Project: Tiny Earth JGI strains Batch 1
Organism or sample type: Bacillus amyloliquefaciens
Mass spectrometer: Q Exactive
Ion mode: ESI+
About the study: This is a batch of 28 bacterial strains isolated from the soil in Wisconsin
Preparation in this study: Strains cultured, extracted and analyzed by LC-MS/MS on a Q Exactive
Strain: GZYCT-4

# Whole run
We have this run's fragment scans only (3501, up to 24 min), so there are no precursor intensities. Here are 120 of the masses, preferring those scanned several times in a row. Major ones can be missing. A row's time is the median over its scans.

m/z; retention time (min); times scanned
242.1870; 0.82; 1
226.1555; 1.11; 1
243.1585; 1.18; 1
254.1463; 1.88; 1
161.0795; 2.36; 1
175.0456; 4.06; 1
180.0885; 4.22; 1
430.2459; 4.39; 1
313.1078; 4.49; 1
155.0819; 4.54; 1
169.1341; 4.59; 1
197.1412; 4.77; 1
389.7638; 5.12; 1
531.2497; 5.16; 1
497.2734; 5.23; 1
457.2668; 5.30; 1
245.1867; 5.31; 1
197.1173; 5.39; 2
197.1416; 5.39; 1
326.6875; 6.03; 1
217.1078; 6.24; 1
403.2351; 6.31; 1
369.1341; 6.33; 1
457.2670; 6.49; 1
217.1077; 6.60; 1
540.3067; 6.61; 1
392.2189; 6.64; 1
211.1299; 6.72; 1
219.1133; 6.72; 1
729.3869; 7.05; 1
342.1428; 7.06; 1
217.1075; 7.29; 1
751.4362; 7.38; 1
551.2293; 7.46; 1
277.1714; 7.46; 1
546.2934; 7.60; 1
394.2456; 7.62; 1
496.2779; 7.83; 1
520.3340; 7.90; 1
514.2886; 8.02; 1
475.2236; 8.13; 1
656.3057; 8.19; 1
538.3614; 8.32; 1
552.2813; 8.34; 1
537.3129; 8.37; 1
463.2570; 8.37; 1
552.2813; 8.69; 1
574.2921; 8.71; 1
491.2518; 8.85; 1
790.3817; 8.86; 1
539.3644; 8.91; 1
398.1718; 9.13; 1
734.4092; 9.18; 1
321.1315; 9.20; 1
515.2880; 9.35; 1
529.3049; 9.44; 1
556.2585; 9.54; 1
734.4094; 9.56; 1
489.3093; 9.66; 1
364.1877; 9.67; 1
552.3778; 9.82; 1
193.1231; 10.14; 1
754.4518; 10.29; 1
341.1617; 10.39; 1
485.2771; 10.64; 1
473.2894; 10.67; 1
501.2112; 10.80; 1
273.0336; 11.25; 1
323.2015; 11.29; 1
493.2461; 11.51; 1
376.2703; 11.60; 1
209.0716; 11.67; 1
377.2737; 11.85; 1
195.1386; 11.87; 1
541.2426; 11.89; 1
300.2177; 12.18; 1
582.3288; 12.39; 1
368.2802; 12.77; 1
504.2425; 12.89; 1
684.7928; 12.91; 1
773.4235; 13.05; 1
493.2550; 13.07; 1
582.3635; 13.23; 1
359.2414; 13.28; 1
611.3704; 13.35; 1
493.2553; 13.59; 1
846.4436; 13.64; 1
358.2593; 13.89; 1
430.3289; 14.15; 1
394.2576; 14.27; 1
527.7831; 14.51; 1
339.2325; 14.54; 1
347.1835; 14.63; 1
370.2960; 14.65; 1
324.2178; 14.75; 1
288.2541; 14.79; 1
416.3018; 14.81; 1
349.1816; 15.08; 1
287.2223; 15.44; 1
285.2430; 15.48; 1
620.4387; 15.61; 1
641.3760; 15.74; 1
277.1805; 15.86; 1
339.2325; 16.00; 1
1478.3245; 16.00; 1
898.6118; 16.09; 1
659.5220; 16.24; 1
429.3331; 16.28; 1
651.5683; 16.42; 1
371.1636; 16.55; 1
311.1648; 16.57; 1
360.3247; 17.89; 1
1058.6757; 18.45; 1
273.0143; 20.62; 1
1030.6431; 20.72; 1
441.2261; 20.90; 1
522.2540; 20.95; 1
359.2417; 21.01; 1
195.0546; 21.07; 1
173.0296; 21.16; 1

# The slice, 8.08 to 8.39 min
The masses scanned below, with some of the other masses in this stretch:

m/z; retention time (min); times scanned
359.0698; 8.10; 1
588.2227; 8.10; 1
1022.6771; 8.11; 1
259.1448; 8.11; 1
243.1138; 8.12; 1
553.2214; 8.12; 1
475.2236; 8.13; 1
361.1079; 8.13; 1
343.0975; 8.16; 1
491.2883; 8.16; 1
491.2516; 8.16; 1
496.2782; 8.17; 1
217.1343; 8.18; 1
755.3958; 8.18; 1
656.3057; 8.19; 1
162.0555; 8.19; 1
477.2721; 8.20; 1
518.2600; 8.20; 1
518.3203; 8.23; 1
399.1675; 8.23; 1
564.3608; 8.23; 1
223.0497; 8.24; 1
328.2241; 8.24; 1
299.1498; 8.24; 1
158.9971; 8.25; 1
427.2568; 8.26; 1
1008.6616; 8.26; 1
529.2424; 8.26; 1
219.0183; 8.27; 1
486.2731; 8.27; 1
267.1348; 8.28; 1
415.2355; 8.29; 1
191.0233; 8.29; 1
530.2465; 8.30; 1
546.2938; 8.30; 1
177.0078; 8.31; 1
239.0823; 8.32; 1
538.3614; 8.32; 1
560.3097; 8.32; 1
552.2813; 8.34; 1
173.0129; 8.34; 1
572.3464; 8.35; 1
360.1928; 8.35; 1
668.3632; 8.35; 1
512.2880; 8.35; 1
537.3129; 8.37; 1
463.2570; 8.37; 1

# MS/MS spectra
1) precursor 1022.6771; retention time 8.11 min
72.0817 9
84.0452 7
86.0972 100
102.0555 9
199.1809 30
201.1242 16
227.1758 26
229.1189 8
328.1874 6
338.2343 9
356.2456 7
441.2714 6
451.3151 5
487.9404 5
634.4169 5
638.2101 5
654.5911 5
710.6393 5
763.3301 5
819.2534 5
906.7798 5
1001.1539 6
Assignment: C52H92N7O13+; most likely C52H91N7O13 as [M+H]+. No structure assigned. Estimated probability 0.95. Class: Peptidomimetics.
Assigned peaks: 72.0817 = C4H10N+; 84.0452 = C4H6NO+; 86.0972 = C5H12N+; 102.0555 = C4H8NO2+; 199.1809 = C11H23N2O+; 201.1242 = C9H17N2O3+; 227.1758 = C12H23N2O2+; 229.1189 = C10H17N2O4+; 328.1874 = C15H26N3O5+; 451.3151 = C20H43N4O7+; 654.5911 = C37H76N5O4+

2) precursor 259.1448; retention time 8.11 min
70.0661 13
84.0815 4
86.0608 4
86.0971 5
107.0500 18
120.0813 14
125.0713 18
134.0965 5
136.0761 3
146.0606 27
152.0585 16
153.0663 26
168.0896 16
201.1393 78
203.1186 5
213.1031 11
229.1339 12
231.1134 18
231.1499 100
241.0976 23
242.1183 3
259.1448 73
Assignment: Ion formula C15H19N2O2+; adduct and structure open. Estimated probability 0.98.
Assigned peaks: 70.0661 = C4H8N+ (loss of C11H11NO2); 84.0815 = C5H10N+ (loss of C10H9NO2); 86.0971 = C5H12N+ (loss of C10H7NO2); 107.0500 = C7H7O+ (loss of C8H12N2O); 120.0813 = C8H10N+ (loss of C7H9NO2); 125.0713 = C6H9N2O+ (loss of C9H10O); 134.0965 = C9H12N+ (loss of C6H7NO2); 146.0606 = C9H8NO+ (loss of C6H11NO); 152.0585 = C7H8N2O2+•; 153.0663 = C7H9N2O2+ (loss of C8H10); 168.0896 = C8H12N2O2+•; 201.1393 = C13H17N2+ (loss of C2H2O2); 203.1186 = C12H15N2O+ (loss of C3H4O); 213.1031 = C13H13N2O+ (loss of C2H6O); 229.1339 = C14H17N2O+ (loss of CH2O); 231.1134 = C13H15N2O2+ (loss of C2H4); 231.1499 = C14H19N2O+ (loss of CO); 259.1448 = C15H19N2O2+ (precursor)

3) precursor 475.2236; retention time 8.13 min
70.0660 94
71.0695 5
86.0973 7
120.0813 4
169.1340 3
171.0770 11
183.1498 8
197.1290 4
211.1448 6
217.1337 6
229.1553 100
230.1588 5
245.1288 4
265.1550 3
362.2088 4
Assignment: C20H35N4O7S+; most likely C20H34N4O7S as [M+H]+. No structure assigned. Estimated probability 0.97.
Ranked candidates for C20H34N4O7S [M+H]+: CCC(C)C(NC(=O)C1CCCN1C(=O)C(CCSC)NC(=O)C(N)CC(=O)O)C(=O)O (in silico), p=0.08; CSCCC(NC(=O)C(N)CC(=O)O)C(=O)N1CCCC1C(=O)NC(CC(C)C)C(=O)O (in silico), p=0.04; not listed, p=0.88
Assigned peaks: 70.0660 = C4H8N+; 86.0973 = C5H12N+; 120.0813 = C8H10N+; 171.0770 = C7H11N2O3+; 183.1498 = C10H19N2O+; 211.1448 = C11H19N2O2+; 217.1337 = C13H17N2O+; 229.1553 = C11H21N2O3+; 362.2088 = C19H28N3O4+

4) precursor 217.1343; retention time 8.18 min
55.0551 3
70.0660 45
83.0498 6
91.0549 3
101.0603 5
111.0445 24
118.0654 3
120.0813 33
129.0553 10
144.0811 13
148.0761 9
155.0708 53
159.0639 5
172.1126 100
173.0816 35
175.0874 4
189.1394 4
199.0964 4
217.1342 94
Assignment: Ion formula C13H17N2O+; adduct and structure open. May be an in-source fragment. Estimated probability 0.98.
Assigned peaks: 70.0660 = C4H8N+ (loss of C9H9NO); 83.0498 = C5H7O+ (loss of C8H10N2); 120.0813 = C8H10N+ (loss of C5H7NO); 144.0811 = C10H10N+ (loss of C3H7NO); 148.0761 = C9H10NO+ (loss of C4H7N); 172.1126 = C12H14N+ (loss of CH3NO); 217.1342 = C13H17N2O+ (precursor)

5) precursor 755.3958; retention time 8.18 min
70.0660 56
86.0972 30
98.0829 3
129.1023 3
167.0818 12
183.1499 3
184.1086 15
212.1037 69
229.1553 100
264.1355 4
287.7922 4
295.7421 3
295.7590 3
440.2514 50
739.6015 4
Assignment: C33H55N8O12+; most likely C33H54N8O12 as [M+H]+. No structure assigned. Estimated probability 0.98. Class: Peptidomimetics.
Ranked candidates for C33H54N8O12 [M+H]+: CCC(C)C(NC(=O)C1CCCN1C(=O)C(CC(N)=O)NC(=O)C1CCCN1C(=O)C(NC(=O)C(CC(=O)O)NC(=O)C(N)CO)C(C)CC)C(=O)O (in silico), p=0.10; not listed, p=0.90
Assigned peaks: 70.0660 = C4H8N+; 86.0972 = C5H12N+; 167.0818 = C8H11N2O2+; 184.1086 = C8H14N3O2+; 212.1037 = C9H14N3O3+; 229.1553 = C11H21N2O3+

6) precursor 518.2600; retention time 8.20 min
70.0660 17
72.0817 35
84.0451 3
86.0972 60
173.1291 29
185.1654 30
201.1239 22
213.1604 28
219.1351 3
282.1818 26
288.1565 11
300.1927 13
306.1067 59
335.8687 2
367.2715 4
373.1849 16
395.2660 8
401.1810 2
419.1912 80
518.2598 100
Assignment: Ion formula probably C23H37N5NaO7+. Estimated probability 0.59.
Assigned peaks: 70.0660 = C4H8N+; 72.0817 = C4H10N+; 84.0451 = C4H6NO+; 86.0972 = C5H12N+; 173.1291 = C8H17N2O2+; 185.1654 = C10H21N2O+; 201.1239 = C9H17N2O3+; 213.1604 = C11H21N2O2+; 282.1818 = C14H24N3O3+; 288.1565 = C12H22N3O5+; 300.1927 = C14H26N3O4+; 306.1067 = C12H17N3NaO5+; 367.2715 = C19H35N4O3+ (loss of C4H2NNaO4); 373.1849 = C16H27N3O7+•; 395.2660 = C20H35N4O4+ (loss of C3H2NNaO3); 419.1912 = C18H28N4NaO6+ (loss of C5H9NO); 518.2598 = C23H37N5NaO7+ (precursor)

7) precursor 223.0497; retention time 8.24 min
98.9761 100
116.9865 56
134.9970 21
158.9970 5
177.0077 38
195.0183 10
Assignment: Probably not a sample metabolite as such: calcium adduct ion, CaC6H15O6+. Estimated probability 0.97.

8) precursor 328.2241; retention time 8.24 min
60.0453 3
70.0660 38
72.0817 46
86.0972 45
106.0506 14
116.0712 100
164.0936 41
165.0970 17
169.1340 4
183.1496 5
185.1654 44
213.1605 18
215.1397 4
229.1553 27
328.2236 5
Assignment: C16H30N3O4+; most likely C16H29N3O4 as [M+H]+. No structure assigned. Estimated probability 0.96. Class: Carboxylic acids and derivatives.
Ranked candidates for C16H29N3O4 [M+H]+: Ile-Val-Pro, CCC(C)C(N)C(=O)NC(C(=O)N1CCCC1C(=O)O)C(C)C, p=0.10; Val-Ile-Pro, CCC(C)C(NC(=O)C(N)C(C)C)C(=O)N1CCCC1C(=O)O, p=0.08; Leu-Val-Pro, CC(C)CC(N)C(=O)NC(C(=O)N1CCCC1C(=O)O)C(C)C, p=0.06; Val-Leu-Pro, CC(C)CC(NC(=O)C(N)C(C)C)C(=O)N1CCCC1C(=O)O, p=0.04; not listed, p=0.72
Assigned peaks: 70.0660 = C4H8N+; 72.0817 = C4H10N+; 86.0972 = C5H12N+; 106.0506 = C3H8NO3+; 116.0712 = C5H10NO2+; 183.1496 = C10H19N2O+ (loss of C6H11NO3); 185.1654 = C10H21N2O+ (loss of C6H9NO3); 213.1605 = C11H21N2O2+ (loss of C5H9NO2); 229.1553 = C11H21N2O3+ (loss of C5H9NO); 328.2236 = C16H30N3O4+ (precursor)

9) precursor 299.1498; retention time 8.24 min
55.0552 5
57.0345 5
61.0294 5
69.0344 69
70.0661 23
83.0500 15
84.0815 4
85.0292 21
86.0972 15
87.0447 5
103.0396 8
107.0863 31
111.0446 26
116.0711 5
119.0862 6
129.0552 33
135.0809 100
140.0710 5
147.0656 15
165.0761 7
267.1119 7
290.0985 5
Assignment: By mass alone: 165.0761 C6H13O5+, 147.0656 C6H11O4+, 135.0809 C9H11O+, 129.0552 C6H9O3+, 119.0862 C9H11+, 116.0711 C5H10NO2+, 111.0446 C6H7O2+, 107.0863 C8H11+, 103.0396 C4H7O3+, 86.0972 C5H12N+, 85.0292 C4H5O2+.

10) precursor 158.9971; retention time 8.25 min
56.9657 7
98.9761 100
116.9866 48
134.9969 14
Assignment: Likely inorganic or metal-containing ion. Estimated probability 0.80.

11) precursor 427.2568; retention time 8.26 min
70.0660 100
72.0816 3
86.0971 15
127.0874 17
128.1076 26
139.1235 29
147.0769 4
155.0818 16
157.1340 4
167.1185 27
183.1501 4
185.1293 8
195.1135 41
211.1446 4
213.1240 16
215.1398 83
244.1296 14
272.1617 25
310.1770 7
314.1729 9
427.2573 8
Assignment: C20H35N4O6+; most likely C20H34N4O6 as [M+H]+. No structure assigned. Estimated probability 0.88. Class: Polypeptides.
Ranked candidates for C20H34N4O6 [M+H]+: CC(=O)NC(CC(C)C)C(=O)NCC(=O)N1CCCC1C(=O)NC(C(=O)O)C(C)C (in silico), p=0.12; not listed, p=0.88
Assigned peaks: 70.0660 = C4H8N+; 86.0971 = C5H12N+; 127.0874 = C6H11N2O+; 128.1076 = C7H14NO+; 139.1235 = C8H15N2+; 155.0818 = C7H11N2O2+; 167.1185 = C9H15N2O+; 185.1293 = C9H17N2O2+; 195.1135 = C10H15N2O2+; 213.1240 = C10H17N2O3+; 215.1398 = C10H19N2O3+; 244.1296 = C10H18N3O4+ (loss of C10H17NO2); 272.1617 = C12H22N3O4+ (loss of C8H13NO2); 310.1770 = C15H24N3O4+ (loss of C5H11NO2); 314.1729 = C14H24N3O5+ (loss of C6H11NO); 427.2573 = C20H35N4O6+ (precursor)

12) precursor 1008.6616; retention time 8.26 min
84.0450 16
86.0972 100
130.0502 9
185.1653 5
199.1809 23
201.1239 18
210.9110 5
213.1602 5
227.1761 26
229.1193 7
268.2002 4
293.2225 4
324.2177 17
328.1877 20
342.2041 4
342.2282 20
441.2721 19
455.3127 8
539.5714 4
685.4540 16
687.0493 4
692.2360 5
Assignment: C51H90N7O13+; most likely C51H89N7O13 as [M+H]+. No structure assigned. Estimated probability 0.94. Class: Peptidomimetics.
Assigned peaks: 84.0450 = C4H6NO+; 86.0972 = C5H12N+; 130.0502 = C5H8NO3+; 185.1653 = C10H21N2O+; 199.1809 = C11H23N2O+; 201.1239 = C9H17N2O3+; 213.1602 = C11H21N2O2+; 227.1761 = C12H23N2O2+; 229.1193 = C10H17N2O4+; 324.2177 = C18H30NO4+; 328.1877 = C15H26N3O5+; 342.2282 = C18H32NO5+; 455.3127 = C24H43N2O6+

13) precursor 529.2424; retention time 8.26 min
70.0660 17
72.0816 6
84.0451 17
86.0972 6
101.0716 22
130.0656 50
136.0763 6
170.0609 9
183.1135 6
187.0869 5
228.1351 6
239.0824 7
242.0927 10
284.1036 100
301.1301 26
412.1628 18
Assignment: C25H33N6O7+; most likely C25H32N6O7 as [M+H]+. No structure assigned. Estimated probability 0.93.
Assigned peaks: 70.0660 = C4H8N+; 72.0816 = C4H10N+; 84.0451 = C4H6NO+; 86.0972 = C5H12N+; 101.0716 = C4H9N2O+; 130.0656 = C9H8N+; 136.0763 = C8H10NO+; 170.0609 = C11H8NO+; 183.1135 = C9H15N2O2+; 187.0869 = C11H11N2O+; 228.1351 = C10H18N3O3+; 239.0824 = C14H11N2O2+; 242.0927 = C13H12N3O2+; 284.1036 = C15H14N3O3+; 412.1628 = C20H22N5O5+ (loss of C5H11NO2)

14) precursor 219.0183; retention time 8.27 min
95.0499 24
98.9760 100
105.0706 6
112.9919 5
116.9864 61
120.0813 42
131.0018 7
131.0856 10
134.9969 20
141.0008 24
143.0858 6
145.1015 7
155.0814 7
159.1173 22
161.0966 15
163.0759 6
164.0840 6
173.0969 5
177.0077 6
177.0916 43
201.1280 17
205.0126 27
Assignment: Unknown.

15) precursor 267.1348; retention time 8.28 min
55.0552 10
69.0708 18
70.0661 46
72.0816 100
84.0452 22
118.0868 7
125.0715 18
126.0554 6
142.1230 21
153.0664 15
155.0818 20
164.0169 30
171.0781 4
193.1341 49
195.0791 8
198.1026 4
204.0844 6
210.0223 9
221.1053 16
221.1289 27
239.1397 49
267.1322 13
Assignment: Ion formula probably C13H19N2O4+. Estimated probability 0.57.
Assigned peaks: 55.0552 = C4H7+; 69.0708 = C5H9+ (loss of C8H10N2O4); 70.0661 = C4H8N+ (loss of C9H11NO4); 72.0816 = C4H10N+ (loss of C9H9NO4); 84.0452 = C4H6NO+ (loss of C9H13NO3); 118.0868 = C5H12NO2+ (loss of C8H7NO2); 125.0715 = C6H9N2O+ (loss of C7H10O3); 126.0554 = C6H8NO2+ (loss of C7H11NO2); 142.1230 = C8H16NO+ (loss of C5H3NO3); 153.0664 = C7H9N2O2+ (loss of C6H10O2); 155.0818 = C7H11N2O2+ (loss of C6H8O2); 193.1341 = C11H17N2O+ (loss of C2H2O3); 221.1053 = C12H15NO3+•; 221.1289 = C12H17N2O2+ (loss of CH2O2); 239.1397 = C12H19N2O3+ (loss of CO); 267.1322 = C13H19N2O4+ (precursor)

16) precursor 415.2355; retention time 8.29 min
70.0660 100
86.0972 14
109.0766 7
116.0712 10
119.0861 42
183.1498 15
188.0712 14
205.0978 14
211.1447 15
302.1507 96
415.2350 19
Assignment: C22H31N4O4+; most likely C22H30N4O4 as [M+H]+. No structure assigned. Estimated probability 0.97. Class: Carboxylic acids and derivatives.
Ranked candidates for C22H30N4O4 [M+H]+: CC(C)CC(N)C(=O)N1CCCC1C(=O)NC(Cc1c[nH]c2ccccc12)C(=O)O, p=0.17; CCC(C)C(N)C(=O)N1CCCC1C(=O)NC(Cc1c[nH]c2ccccc12)C(=O)O, p=0.06; not listed, p=0.77
Assigned peaks: 70.0660 = C4H8N+; 86.0972 = C5H12N+; 109.0766 = C6H9N2+; 116.0712 = C5H10NO2+; 119.0861 = C9H11+; 183.1498 = C10H19N2O+; 188.0712 = C11H10NO2+; 205.0978 = C11H13N2O2+; 211.1447 = C11H19N2O2+; 302.1507 = C16H20N3O3+ (loss of C6H11NO); 415.2350 = C22H31N4O4+ (precursor)

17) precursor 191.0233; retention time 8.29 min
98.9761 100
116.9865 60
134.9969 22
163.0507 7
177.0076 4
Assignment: Probably not a sample metabolite as such: calcium adduct ion, CaC5H11O5+. Estimated probability 0.88.

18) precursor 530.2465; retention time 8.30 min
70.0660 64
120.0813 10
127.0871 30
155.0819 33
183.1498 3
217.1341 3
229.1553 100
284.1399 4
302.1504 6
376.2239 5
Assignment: Ion formula probably C25H33N6O7+. What was isolated is the M+1 isotope of that ion. Estimated probability 0.73.

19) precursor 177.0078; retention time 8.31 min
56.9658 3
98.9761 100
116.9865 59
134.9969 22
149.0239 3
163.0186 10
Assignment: Probably not a sample metabolite as such: calcium adduct ion, CaC4H9O5+. Estimated probability 0.91.

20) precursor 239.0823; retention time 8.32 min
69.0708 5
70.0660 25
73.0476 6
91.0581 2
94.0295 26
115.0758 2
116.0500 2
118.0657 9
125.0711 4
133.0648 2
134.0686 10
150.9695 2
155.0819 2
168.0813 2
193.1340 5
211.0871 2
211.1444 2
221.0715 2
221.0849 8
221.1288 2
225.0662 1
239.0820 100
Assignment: C14H11N2O2+; most likely C14H10N2O2 as [M+H]+. No structure assigned.

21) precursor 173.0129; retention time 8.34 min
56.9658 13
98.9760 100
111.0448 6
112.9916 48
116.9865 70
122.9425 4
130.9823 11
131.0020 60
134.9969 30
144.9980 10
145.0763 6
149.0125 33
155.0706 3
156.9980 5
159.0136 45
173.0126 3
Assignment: Probably not a sample metabolite as such: calcium adduct ion, CaC5H9O4+. Estimated probability 0.53.

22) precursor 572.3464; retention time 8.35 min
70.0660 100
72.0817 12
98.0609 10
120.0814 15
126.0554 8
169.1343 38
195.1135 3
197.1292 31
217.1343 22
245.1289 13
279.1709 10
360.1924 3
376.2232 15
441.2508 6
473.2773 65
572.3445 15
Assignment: [M+H]+ of C30H45N5O6; a weak lead is CC(C)CC(NC(=O)C(Cc1ccccc1)NC(=O)C1CCCN1C(=O)C1CCCN1C(=O)C(N)C(C)C)C(=O)O or something close to it. Estimated probability 0.51.
Assigned peaks: 70.0660 = C4H8N+; 72.0817 = C4H10N+; 98.0609 = C5H8NO+; 120.0814 = C8H10N+; 126.0554 = C6H8NO2+; 169.1343 = C9H17N2O+; 197.1292 = C10H17N2O2+; 217.1343 = C13H17N2O+; 245.1289 = C14H17N2O2+; 279.1709 = C15H23N2O3+; 441.2508 = C24H33N4O4+ (loss of C6H13NO2); 473.2773 = C25H37N4O5+ (loss of C5H9NO); 572.3445 = C30H46N5O6+ (precursor)

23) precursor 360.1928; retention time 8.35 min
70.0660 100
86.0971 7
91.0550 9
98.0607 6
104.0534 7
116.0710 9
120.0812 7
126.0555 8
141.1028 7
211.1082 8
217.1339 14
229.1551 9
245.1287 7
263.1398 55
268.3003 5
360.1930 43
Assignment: [M+H]+ of C19H25N3O4; a weak lead is Pro-Pro-Phe, O=C(O)C(Cc1ccccc1)NC(=O)C1CCCN1C(=O)C1CCCN1 or something close to it. Estimated probability 0.52.
Ranked candidates for C19H25N3O4 [M+H]+: Pro-Pro-Phe, O=C(O)C(Cc1ccccc1)NC(=O)C1CCCN1C(=O)C1CCCN1, p=0.41; not listed, p=0.59
Assigned peaks: 70.0660 = C4H8N+; 86.0971 = C5H12N+; 91.0550 = C7H7+; 98.0607 = C5H8NO+; 116.0710 = C5H10NO2+; 120.0812 = C8H10N+; 126.0555 = C6H8NO2+; 141.1028 = C7H13N2O+; 211.1082 = C10H15N2O3+ (loss of C9H11NO); 217.1339 = C13H17N2O+ (loss of C6H9NO3); 229.1551 = C11H21N2O3+ (loss of C8H5NO); 245.1287 = C14H17N2O2+ (loss of C5H9NO2); 263.1398 = C14H19N2O3+ (loss of C5H7NO); 360.1930 = C19H26N3O4+ (precursor)

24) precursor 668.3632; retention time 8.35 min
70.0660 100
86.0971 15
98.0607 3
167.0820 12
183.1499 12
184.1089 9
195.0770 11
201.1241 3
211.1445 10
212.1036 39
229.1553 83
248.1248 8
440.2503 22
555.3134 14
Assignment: C30H50N7O10+; most likely C30H49N7O10 as [M+H]+. No structure assigned. Estimated probability 0.97.
Assigned peaks: 70.0660 = C4H8N+; 86.0971 = C5H12N+; 167.0820 = C8H11N2O2+; 183.1499 = C10H19N2O+; 184.1089 = C8H14N3O2+; 195.0770 = C9H11N2O3+; 211.1445 = C11H19N2O2+; 212.1036 = C9H14N3O3+; 229.1553 = C11H21N2O3+; 248.1248 = C9H18N3O5+; 440.2503 = C19H38NO10+

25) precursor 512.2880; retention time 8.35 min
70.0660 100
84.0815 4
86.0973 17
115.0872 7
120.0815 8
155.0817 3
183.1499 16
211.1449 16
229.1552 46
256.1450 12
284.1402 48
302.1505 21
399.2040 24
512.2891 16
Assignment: C27H38N5O5+; most likely C27H37N5O5 as [M+H]+. No structure assigned. Estimated probability 0.85.
Assigned peaks: 70.0660 = C4H8N+; 86.0973 = C5H12N+; 115.0872 = C5H11N2O+; 120.0815 = C8H10N+; 183.1499 = C10H19N2O+; 211.1449 = C11H19N2O2+; 229.1552 = C11H21N2O3+; 256.1450 = C15H18N3O+; 284.1402 = C16H18N3O2+; 302.1505 = C16H20N3O3+; 399.2040 = C21H27N4O4+ (loss of C6H11NO); 512.2891 = C27H38N5O5+ (precursor)

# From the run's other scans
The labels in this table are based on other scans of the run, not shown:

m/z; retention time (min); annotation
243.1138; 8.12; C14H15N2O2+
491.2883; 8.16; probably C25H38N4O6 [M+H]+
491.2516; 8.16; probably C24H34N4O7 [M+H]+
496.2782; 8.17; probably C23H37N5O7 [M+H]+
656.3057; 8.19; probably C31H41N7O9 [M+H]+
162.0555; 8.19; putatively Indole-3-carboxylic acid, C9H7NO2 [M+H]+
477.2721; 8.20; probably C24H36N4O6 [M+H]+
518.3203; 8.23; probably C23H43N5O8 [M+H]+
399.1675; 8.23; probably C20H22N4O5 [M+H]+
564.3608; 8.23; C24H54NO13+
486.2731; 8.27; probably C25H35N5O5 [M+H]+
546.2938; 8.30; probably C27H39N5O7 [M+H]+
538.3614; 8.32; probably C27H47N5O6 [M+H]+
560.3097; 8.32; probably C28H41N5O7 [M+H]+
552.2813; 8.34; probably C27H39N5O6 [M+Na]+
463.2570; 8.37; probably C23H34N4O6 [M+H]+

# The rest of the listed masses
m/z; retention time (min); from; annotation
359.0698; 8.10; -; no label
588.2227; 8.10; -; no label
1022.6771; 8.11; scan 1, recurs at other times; probably C52H91N7O13 [M+H]+ (perhaps background, or a peak's tail)
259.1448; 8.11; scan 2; C15H19N2O2+
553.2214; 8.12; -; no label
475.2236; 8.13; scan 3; probably C20H34N4O7S [M+H]+
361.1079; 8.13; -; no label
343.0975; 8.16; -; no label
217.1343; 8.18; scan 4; C13H17N2O+
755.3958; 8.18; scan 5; probably C33H54N8O12 [M+H]+
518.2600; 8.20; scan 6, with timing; probably [M+Na]+ of the molecule that gives 496.2782 (C23H37N5O7)
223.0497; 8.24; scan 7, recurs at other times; probably a calcium adduct ion (perhaps background, or a peak's tail)
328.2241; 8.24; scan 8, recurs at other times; probably C16H29N3O4 [M+H]+ (perhaps background, or a peak's tail)
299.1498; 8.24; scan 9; no label
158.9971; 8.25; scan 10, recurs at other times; probably an inorganic or metal-containing ion (perhaps background, or a peak's tail)
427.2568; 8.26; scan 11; probably C20H34N4O6 [M+H]+
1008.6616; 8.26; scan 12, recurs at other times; probably C51H89N7O13 [M+H]+ (perhaps background, or a peak's tail)
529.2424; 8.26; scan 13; probably C25H32N6O7 [M+H]+
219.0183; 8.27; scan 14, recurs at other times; no label (perhaps background, or a peak's tail)
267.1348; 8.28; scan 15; tentatively C13H19N2O4+
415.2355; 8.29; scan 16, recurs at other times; probably C22H30N4O4 [M+H]+ (perhaps background, or a peak's tail)
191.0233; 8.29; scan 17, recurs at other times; probably a calcium adduct ion (perhaps background, or a peak's tail)
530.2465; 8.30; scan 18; perhaps an isotope peak of C25H33N6O7+
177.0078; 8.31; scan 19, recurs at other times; probably a calcium adduct ion (perhaps background, or a peak's tail)
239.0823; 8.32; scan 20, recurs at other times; probably C14H10N2O2 [M+H]+ (perhaps background, or a peak's tail)
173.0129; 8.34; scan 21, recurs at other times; probably a calcium adduct ion (perhaps background, or a peak's tail)
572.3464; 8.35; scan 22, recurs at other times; tentatively CC(C)CC(NC(=O)C(Cc1ccccc1)NC(=O)C1CCCN1C(=O)C1CCCN1C(=O)C(N)C(C)C)C(=O)O or an isomer, C30H45N5O6 [M+H]+ (perhaps background, or a peak's tail)
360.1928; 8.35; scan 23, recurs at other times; tentatively Pro-Pro-Phe or an isomer, C19H25N3O4 [M+H]+ (perhaps background, or a peak's tail)
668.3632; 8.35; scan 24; probably C30H49N7O10 [M+H]+
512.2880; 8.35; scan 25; probably C27H37N5O5 [M+H]+
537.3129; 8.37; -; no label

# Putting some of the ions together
- At 8.17 min, 2 masses probably come from one molecule, C23H37N5O7: 496.2782 [M+H]+ and 518.2600 [M+Na]+.